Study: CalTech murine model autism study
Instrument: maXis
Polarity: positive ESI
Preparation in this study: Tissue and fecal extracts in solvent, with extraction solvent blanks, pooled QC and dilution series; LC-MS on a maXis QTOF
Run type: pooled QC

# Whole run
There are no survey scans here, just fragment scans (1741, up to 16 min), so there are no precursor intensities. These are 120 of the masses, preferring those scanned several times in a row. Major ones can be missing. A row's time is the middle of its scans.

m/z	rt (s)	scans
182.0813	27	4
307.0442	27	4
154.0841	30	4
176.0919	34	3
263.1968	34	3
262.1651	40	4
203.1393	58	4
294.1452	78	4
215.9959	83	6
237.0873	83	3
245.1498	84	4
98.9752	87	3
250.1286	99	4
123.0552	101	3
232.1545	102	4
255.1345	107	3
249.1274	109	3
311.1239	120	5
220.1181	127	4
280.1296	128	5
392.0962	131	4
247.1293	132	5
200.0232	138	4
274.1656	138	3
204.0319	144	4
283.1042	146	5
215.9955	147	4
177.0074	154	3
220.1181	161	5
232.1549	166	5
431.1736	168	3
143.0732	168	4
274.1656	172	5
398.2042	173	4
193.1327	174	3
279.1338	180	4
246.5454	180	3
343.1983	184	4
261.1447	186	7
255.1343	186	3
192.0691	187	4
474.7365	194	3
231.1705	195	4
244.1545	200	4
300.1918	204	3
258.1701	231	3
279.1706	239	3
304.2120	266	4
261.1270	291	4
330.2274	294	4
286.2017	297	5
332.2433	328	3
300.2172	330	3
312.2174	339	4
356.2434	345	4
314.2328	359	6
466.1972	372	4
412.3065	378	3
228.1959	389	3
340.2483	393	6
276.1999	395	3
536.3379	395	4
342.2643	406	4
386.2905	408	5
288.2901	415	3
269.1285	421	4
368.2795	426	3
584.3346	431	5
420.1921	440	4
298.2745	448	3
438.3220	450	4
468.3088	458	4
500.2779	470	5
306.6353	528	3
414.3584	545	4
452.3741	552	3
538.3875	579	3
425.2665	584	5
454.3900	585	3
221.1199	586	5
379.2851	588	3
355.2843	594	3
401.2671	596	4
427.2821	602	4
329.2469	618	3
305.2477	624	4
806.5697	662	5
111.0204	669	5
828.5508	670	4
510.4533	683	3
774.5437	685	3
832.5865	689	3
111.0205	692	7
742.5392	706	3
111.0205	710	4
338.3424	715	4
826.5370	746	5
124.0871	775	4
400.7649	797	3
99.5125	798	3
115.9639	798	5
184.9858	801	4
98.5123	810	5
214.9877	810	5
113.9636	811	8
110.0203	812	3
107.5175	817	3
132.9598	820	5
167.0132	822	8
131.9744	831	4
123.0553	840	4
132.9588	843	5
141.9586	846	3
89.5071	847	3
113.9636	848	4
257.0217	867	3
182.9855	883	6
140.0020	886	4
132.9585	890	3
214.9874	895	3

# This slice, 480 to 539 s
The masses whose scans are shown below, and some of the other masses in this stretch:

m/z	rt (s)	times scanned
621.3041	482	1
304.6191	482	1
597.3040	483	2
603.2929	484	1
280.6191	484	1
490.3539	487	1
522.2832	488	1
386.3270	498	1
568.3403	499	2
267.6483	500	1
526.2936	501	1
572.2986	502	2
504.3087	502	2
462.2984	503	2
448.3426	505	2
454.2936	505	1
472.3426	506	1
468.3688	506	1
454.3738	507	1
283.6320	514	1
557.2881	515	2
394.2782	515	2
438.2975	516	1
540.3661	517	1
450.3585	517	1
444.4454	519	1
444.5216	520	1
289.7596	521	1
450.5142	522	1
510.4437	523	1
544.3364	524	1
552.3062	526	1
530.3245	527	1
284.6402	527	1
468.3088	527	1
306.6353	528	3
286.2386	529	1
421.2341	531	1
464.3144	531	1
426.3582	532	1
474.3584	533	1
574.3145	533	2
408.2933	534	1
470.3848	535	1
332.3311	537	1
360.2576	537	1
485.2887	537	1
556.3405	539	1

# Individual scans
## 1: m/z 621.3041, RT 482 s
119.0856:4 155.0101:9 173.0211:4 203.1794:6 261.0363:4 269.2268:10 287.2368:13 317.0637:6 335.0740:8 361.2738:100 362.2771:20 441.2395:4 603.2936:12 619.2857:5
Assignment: Likely the lipid LPI 20:4 (C29H49O12P, [M+H]+). Confidence 0.88.
Fragment ions:
- 603.2936 = C29H48O11P+
- 441.2395 = C23H38O6P+
- 361.2738 = C23H37O3+
- 335.0740 = C9H20O11P+
- 317.0637 = C9H18O10P+
- 287.2368 = C20H31O+
- 269.2268 = C20H29+
- 261.0363 = C6H14O9P+
- 203.1794 = C15H23+
- 173.0211 = C3H10O6P+
- 155.0101 = C3H8O5P+
- 119.0856 = C9H11+

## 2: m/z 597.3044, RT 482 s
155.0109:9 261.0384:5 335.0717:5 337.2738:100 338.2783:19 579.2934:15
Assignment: A weak lead: LPI 18:2, C27H49O12P, [M+H]+. Confidence 0.66.
Fragment ions:
- 579.2934 = C27H48O11P+
- 337.2738 = C21H37O3+
- 155.0109 = C3H8O5P+

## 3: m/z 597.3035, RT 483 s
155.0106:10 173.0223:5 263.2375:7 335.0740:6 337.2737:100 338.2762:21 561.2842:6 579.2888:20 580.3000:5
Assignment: A weak lead: LPI 18:2, C27H49O12P, [M+H]+. Confidence 0.65.
Fragment ions:
- 561.2842 = C27H46O10P+
- 337.2737 = C21H37O3+
- 335.0740 = C9H20O11P+
- 263.2375 = C18H31O+
- 155.0106 = C3H8O5P+

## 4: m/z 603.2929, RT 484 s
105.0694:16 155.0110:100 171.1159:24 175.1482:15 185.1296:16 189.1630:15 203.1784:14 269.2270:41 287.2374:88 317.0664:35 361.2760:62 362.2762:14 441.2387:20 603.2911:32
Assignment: Comes out with scan 1, and together they fit one molecule, C29H49O12P, as [M+H]+ there and [M+H-H2O]+ here. The ion is then C29H48O11P+.
Fragment ions:
- 603.2911 = C29H48O11P+ precursor
- 441.2387 = C23H38O6P+
- 317.0664 = C16H13O7+
- 287.2374 = C20H31O+
- 269.2270 = C20H29+
- 175.1482 = C13H19+
- 155.0110 = C3H8O5P+
- 105.0694 = C8H9+

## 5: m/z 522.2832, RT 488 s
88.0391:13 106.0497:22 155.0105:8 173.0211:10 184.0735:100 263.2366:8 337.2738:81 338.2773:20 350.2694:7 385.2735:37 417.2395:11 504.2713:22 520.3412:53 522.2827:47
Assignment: Lipid LPS 18:2 (C24H44NO9P, [M+H]+); chains and positions are not fixed. Confidence 0.90.
Fragment ions:
- 522.2827 = C24H45NO9P+ precursor
- 504.2713 = C24H43NO8P+
- 417.2395 = C21H38O6P+
- 385.2735 = C18H42O6P+
- 350.2694 = C21H36NO3+
- 337.2738 = C21H37O3+
- 263.2366 = C18H31O+
- 184.0735 = C5H15NO4P+
- 173.0211 = C3H10O6P+
- 155.0105 = C3H8O5P+
- 106.0497 = C3H8NO3+
- 88.0391 = C3H6NO2+

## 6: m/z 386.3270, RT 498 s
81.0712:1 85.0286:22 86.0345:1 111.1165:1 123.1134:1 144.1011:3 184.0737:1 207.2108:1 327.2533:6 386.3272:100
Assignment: Fragments are those of a acylcarnitine. Mass fits CAR 15:0, C22H43NO4, as [M+H]+.
Fragment ions:
- 386.3272 = C22H44NO4+ precursor
- 327.2533 = C19H35O4+
- 207.2108 = C15H27+
- 144.1011 = C7H14NO2+
- 111.1165 = C8H15+
- 85.0286 = C4H5O2+

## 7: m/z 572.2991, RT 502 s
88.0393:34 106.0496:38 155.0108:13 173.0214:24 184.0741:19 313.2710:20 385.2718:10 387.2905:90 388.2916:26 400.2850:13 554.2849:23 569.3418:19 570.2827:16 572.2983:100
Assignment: A weak lead: LPS 22:5, C28H46NO9P, [M+H]+. Confidence 0.52.
Fragment ions:
- 572.2983 = C28H47NO9P+ precursor
- 400.2850 = C25H38NO3+
- 387.2905 = C25H39O3+
- 385.2718 = C18H42O6P+
- 184.0741 = C5H15NO4P+
- 173.0214 = C3H10O6P+
- 155.0108 = C3H8O5P+
- 106.0496 = C3H8NO3+
- 88.0393 = C3H6NO2+

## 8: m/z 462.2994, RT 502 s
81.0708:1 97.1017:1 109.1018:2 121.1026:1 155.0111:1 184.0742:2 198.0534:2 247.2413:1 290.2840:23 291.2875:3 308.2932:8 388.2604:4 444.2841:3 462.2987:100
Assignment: Small ions: 109.1018 C8H13+, 97.1017 C7H13+. No confident formula. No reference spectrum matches.

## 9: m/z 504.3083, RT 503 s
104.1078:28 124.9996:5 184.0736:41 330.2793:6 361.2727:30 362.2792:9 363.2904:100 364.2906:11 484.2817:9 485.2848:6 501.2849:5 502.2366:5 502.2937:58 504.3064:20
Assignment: Composition C25H47NO7P+; not identified further. Confidence 0.99. Likely class: Glycerophospholipids.
Fragment ions:
- 504.3064 = C25H47NO7P+ precursor
- 363.2904 = C23H39O3+
- 361.2727 = C23H37O3+
- 330.2793 = C22H36NO+
- 184.0736 = C5H15NO4P+
- 124.9996 = C2H6O4P+
- 104.1078 = C5H14NO+

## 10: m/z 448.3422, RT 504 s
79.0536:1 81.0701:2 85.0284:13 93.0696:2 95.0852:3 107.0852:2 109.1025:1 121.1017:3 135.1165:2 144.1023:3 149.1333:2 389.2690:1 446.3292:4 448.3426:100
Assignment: Lipid: CAR 20:4 (C27H45NO4, [M+H]+).
Fragment ions:
- 448.3426 = C27H46NO4+ precursor
- 389.2690 = C24H37O4+
- 149.1333 = C11H17+
- 144.1023 = C7H14NO2+
- 135.1165 = C10H15+
- 121.1017 = C9H13+
- 107.0852 = C8H11+
- 95.0852 = C7H11+
- 93.0696 = C7H9+
- 85.0284 = C4H5O2+
- 81.0701 = C6H9+
- 79.0536 = C6H7+

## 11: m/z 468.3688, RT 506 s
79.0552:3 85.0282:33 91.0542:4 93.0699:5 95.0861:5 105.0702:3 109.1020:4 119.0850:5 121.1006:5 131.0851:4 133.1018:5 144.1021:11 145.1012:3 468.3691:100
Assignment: CAR 20:2;O, C27H49NO5, [M+H]+; acylcarnitine by its class-specific fragments.
Fragment ions:
- 468.3691 = C27H50NO5+ precursor
- 145.1012 = C11H13+
- 144.1021 = C7H14NO2+
- 133.1018 = C10H13+
- 131.0851 = C10H11+
- 121.1006 = C9H13+
- 119.0850 = C9H11+
- 109.1020 = C8H13+
- 105.0702 = C8H9+
- 95.0861 = C7H11+
- 93.0699 = C7H9+
- 91.0542 = C7H7+
- 85.0282 = C4H5O2+
- 79.0552 = C6H7+

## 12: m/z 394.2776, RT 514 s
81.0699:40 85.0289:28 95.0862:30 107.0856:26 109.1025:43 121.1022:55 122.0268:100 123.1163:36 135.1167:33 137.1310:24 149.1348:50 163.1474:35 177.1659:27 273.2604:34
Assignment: [M+H]+ of C23H39NO2S; a weak lead is S-geranylgeranyl-cysteine, CC(C)=CCCC(C)=CCCC(C)=CCCC(C)=CCSCC(N)C(=O)O or something close to it. Confidence 0.51. Likely class: Prenol lipids.
Fragment ions:
- 273.2604 = C17H37S+
- 163.1474 = C12H19+
- 135.1167 = C10H15+
- 123.1163 = C9H15+
- 122.0268 = C3H8NO2S+
- 121.1022 = C9H13+
- 107.0856 = C8H11+
- 95.0862 = C7H11+
- 85.0289 = C4H5O2+
- 81.0699 = C6H9+
Structure candidates for C23H39NO2S [M+H]+, most likely first:
- S-geranylgeranyl-cysteine, CC(C)=CCCC(C)=CCCC(C)=CCCC(C)=CCSCC(N)C(=O)O, p=34%
- CC(C)=CCCC(C)=CCC(C=C(C)CCC=C(C)C)SCC(N)C(=O)O, p=6%
- CC(C)=CCCC(C)=CCCC(C)=CCCC(C)=CCNC(CS)C(=O)O, p=5%
- CC(C)=CCCC(C)=CCCC(C)=CCCC(C)=CCOC(=O)C(N)CS, p=3%
- something else, p=52%

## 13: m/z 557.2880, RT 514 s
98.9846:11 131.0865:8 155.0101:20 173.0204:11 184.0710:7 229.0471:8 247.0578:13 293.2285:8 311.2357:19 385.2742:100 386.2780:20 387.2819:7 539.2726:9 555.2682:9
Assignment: A weak lead: LPG 22:6, C28H45O9P, [M+H]+. Confidence 0.50.
Fragment ions:
- 385.2742 = C25H37O3+
- 311.2357 = C15H36O4P+
- 247.0578 = C6H16O8P+
- 229.0471 = C6H14O7P+
- 173.0204 = C3H10O6P+
- 155.0101 = C3H8O5P+
- 131.0865 = C10H11+
- 98.9846 = H4O4P+

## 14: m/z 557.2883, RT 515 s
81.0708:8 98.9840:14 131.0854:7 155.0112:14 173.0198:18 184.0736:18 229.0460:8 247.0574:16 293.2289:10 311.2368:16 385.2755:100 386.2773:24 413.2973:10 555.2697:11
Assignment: Likely the lipid LPG 22:6 (C28H45O9P, [M+H]+). Confidence 0.90.
Fragment ions:
- 385.2755 = C25H37O3+
- 311.2368 = C22H31O+
- 247.0574 = C6H16O8P+
- 155.0112 = C3H8O5P+
- 131.0854 = C10H11+
- 98.9840 = H4O4P+
- 81.0708 = C6H9+

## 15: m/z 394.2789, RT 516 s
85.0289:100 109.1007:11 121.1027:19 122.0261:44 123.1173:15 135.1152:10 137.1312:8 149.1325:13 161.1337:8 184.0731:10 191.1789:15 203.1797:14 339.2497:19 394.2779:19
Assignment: Ion formula probably C23H40NO2S+. Confidence 0.57.
Fragment ions:
- 394.2779 = C23H40NO2S+ precursor
- 203.1797 = C15H23+
- 191.1789 = C14H23+
- 149.1325 = C11H17+
- 123.1173 = C9H15+
- 109.1007 = C8H13+
- 85.0289 = C4H5O2+

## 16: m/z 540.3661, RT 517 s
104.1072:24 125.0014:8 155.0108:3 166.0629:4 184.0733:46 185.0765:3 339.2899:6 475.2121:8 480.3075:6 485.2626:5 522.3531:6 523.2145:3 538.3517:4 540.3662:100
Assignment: Ion formula probably C26H55NO8P+. Confidence 0.80. Likely class: Glycerophospholipids.
Fragment ions:
- 540.3662 = C26H55NO8P+ precursor
- 480.3075 = C23H47NO7P+
- 339.2899 = C21H39O3+
- 184.0733 = C5H15NO4P+
- 166.0629 = C5H13NO3P+
- 155.0108 = C3H8O5P+
- 104.1072 = C5H14NO+

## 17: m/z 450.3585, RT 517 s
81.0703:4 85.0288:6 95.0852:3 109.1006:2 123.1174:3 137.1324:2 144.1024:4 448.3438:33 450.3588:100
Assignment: Ion formula probably C27H48NO4+.

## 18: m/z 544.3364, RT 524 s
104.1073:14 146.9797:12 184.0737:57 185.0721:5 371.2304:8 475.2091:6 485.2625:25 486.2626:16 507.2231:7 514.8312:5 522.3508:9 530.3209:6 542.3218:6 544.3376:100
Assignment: Ion formula probably C26H52NNaO7P+. Confidence 0.74. Likely class: Glycerophospholipids.
Fragment ions:
- 544.3376 = C26H52NNaO7P+ precursor
- 530.3209 = C25H50NNaO7P+
- 485.2625 = C23H43NaO7P+
- 104.1073 = C5H14NO+

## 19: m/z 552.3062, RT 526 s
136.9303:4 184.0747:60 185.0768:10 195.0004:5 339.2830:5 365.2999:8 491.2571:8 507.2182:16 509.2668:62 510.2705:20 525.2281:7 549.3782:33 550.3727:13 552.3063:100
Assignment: Ion formula probably C27H48NNaO7P+. A better scan would help confirm this.

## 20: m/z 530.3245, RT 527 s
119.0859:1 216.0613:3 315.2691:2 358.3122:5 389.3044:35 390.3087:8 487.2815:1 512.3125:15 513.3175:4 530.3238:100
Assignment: lysophosphatidylethanolamine; LPE 22:4; C27H48NO7P; [M+H]+.
Fragment ions:
- 530.3238 = C27H49NO7P+ precursor
- 512.3125 = C27H47NO6P+
- 487.2815 = C25H44O7P+
- 389.3044 = C25H41O3+
- 358.3122 = C24H40NO+
- 315.2691 = C22H35O+
- 119.0859 = C9H11+

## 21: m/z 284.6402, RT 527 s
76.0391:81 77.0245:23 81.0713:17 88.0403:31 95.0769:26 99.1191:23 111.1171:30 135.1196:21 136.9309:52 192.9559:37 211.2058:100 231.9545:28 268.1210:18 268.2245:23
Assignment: Likely inorganic or metal-containing ion. A better scan would help confirm this. Confidence 0.78.

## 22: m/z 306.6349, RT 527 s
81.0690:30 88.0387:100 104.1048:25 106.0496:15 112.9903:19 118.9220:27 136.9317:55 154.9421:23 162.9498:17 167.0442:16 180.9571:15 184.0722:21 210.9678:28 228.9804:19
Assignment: Small ions: 106.0496 C3H8NO3+, 88.0387 C3H6NO2+. No confident formula. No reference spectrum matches.

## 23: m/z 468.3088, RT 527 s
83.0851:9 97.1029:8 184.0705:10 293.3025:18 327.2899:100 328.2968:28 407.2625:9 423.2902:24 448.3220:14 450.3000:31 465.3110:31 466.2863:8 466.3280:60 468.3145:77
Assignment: Level 4: C22H47NO7P+.
Fragment ions:
- 468.3145 = C22H47NO7P+ precursor
- 450.3000 = C22H45NO6P+
- 327.2899 = C20H39O3+
- 83.0851 = C6H11+

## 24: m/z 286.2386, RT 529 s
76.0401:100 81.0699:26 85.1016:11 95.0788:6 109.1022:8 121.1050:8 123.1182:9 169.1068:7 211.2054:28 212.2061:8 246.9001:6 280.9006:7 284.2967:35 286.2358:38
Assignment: [M+H]+ of C16H31NO3; a weak lead is Gly-C14:0, CCCCCCCCCCCCCC(=O)NCC(=O)O or something close to it. Confidence 0.56.
Fragment ions:
- 286.2358 = C16H32NO3+ precursor
- 211.2054 = C14H27O+
- 109.1022 = C8H13+
- 85.1016 = C6H13+
- 81.0699 = C6H9+
- 76.0401 = C2H6NO2+

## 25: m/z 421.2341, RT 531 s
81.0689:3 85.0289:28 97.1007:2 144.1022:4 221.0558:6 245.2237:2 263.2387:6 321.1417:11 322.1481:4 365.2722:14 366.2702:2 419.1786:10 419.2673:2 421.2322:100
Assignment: Ion formula probably C22H33N2O6+.

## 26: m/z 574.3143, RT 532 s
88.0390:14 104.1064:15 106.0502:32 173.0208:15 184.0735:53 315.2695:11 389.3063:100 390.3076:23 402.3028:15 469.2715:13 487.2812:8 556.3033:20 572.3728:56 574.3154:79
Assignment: Lipid LPS 22:4 (C28H48NO9P, [M+H]+); chains and positions are not fixed. Confidence 0.93.
Fragment ions:
- 556.3033 = C28H47NO8P+
- 487.2812 = C25H44O7P+
- 469.2715 = C25H42O6P+
- 389.3063 = C25H41O3+
- 315.2695 = C22H35O+
- 184.0735 = C5H15NO4P+
- 173.0208 = C3H10O6P+
- 106.0502 = C3H8NO3+
- 104.1064 = C5H14NO+
- 88.0390 = C3H6NO2+

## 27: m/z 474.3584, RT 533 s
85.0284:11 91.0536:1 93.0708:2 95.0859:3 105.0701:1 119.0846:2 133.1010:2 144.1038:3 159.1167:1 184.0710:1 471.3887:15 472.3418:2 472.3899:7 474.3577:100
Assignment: Composition C29H48NO4+; not identified further.

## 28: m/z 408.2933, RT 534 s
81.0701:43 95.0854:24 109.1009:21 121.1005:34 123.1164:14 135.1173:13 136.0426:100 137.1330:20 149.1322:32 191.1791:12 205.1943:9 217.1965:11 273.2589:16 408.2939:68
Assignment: Likely formula C24H41NO2S ([M+H]+, ion C24H42NO2S+). Confidence 0.96. Likely class: Prenol lipids.
Fragment ions:
- 408.2939 = C24H42NO2S+ precursor
- 273.2589 = C20H33+
- 205.1943 = C15H25+
- 191.1791 = C14H23+
- 149.1322 = C11H17+
- 137.1330 = C10H17+
- 136.0426 = C4H10NO2S+
- 135.1173 = C10H15+
- 123.1164 = C9H15+
- 121.1005 = C9H13+
- 109.1009 = C8H13+
- 95.0854 = C7H11+
- 81.0701 = C6H9+
Structure candidates for C24H41NO2S [M+H]+, most likely first:
- COC(=O)C(N)CSCC=C(C)CCC=C(C)CCC=C(C)CCC=C(C)C, p=33%
- COC(=O)C(CS)NCC=C(C)CCC=C(C)CCC=C(C)CCC=C(C)C, p=5%
- COC(=O)C(N)CSC(C=C(C)CCC=C(C)C)CC=C(C)CCC=C(C)C, p=3%
- something else, p=59%

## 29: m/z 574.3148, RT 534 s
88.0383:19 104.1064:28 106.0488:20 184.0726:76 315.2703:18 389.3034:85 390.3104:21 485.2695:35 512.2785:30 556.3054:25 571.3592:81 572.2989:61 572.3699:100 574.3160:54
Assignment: Ion formula probably C28H49NO9P+.

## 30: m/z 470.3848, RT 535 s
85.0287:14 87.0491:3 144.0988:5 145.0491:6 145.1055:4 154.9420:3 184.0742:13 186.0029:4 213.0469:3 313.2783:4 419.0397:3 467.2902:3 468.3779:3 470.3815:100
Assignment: Small ions: 85.0287 C4H5O2+. No confident formula. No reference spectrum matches.

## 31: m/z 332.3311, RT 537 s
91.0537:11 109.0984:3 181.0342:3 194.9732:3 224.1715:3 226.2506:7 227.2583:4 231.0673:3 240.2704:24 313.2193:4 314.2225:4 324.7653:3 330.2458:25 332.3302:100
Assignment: Ion formula probably C23H42N+.

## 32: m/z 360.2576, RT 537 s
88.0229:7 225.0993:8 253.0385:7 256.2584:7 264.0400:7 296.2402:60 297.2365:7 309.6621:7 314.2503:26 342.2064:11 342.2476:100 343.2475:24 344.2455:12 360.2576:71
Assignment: Composition C19H38NO3S+; not identified further. Confidence 0.92.
Fragment ions:
- 360.2576 = C19H38NO3S+ precursor
- 342.2476 = C19H36NO2S+
- 314.2503 = C18H36NOS+
- 296.2402 = C18H34NS+

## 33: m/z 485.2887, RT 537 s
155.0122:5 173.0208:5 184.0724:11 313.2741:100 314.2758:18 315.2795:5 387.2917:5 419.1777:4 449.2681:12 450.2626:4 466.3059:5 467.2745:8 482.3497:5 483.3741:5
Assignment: A weak lead: LPG 16:0, C22H45O9P, [M+H]+. A better scan would help confirm this. Confidence 0.69.
Fragment ions:
- 449.2681 = C22H42O7P+
- 313.2741 = C19H37O3+
- 173.0208 = C3H10O6P+

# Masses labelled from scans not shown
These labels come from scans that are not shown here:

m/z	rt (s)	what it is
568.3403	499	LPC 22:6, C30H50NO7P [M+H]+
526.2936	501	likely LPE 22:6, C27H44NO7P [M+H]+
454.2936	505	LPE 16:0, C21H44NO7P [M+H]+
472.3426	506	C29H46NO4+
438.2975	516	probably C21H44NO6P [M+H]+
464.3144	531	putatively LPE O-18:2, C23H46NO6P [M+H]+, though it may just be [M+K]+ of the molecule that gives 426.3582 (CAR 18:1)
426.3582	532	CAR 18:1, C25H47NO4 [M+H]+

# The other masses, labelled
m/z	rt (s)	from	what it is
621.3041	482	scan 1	likely LPI 20:4, C29H49O12P [M+H]+
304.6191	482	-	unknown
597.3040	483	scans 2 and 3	tentatively LPI 18:2, C27H49O12P [M+H]+
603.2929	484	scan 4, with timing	probably [M+H-H2O]+ of the molecule that gives 621.3041 (likely LPI 20:4)
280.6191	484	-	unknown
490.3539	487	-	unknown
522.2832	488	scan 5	LPS 18:2, C24H44NO9P [M+H]+
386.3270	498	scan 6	CAR 15:0, C22H43NO4 [M+H]+
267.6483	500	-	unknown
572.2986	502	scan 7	tentatively LPS 22:5, C28H46NO9P [M+H]+
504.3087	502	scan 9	C25H47NO7P+
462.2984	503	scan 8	unknown
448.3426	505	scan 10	CAR 20:4, C27H45NO4 [M+H]+
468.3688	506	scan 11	CAR 20:2;O, C27H49NO5 [M+H]+
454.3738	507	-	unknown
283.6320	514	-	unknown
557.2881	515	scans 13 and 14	likely LPG 22:6, C28H45O9P [M+H]+
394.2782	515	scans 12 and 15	tentatively S-geranylgeranyl-cysteine or an isomer, C23H39NO2S [M+H]+
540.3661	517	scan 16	tentatively C26H55NO8P+
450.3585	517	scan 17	tentatively C27H48NO4+
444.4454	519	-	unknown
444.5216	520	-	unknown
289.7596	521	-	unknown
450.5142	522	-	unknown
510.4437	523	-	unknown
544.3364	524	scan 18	tentatively C26H52NNaO7P+
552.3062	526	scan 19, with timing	probably [M+Na]+ of the molecule that gives 530.3245 (LPE 22:4)
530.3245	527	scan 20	LPE 22:4, C27H48NO7P [M+H]+
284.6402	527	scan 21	probably an inorganic or metal-containing ion
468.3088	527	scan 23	C22H47NO7P+
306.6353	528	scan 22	unknown
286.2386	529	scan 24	tentatively Gly-C14:0 or an isomer, C16H31NO3 [M+H]+
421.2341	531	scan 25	tentatively C22H33N2O6+
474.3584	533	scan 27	probably C29H48NO4+
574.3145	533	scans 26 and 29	LPS 22:4, C28H48NO9P [M+H]+
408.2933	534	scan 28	probably C24H41NO2S [M+H]+
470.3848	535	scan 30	unknown
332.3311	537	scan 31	tentatively C23H42N+
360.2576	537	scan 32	C19H38NO3S+
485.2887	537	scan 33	tentatively LPG 16:0, C22H45O9P [M+H]+
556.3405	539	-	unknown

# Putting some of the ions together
- At 482 s, 2 masses probably come from one molecule, likely LPI 20:4 (C29H49O12P): 621.3041 [M+H]+ and 603.2929 [M+H-H2O]+.
- At 527 s, 2 masses probably come from one molecule, LPE 22:4 (C27H48NO7P): 530.3245 [M+H]+ and 552.3062 [M+Na]+.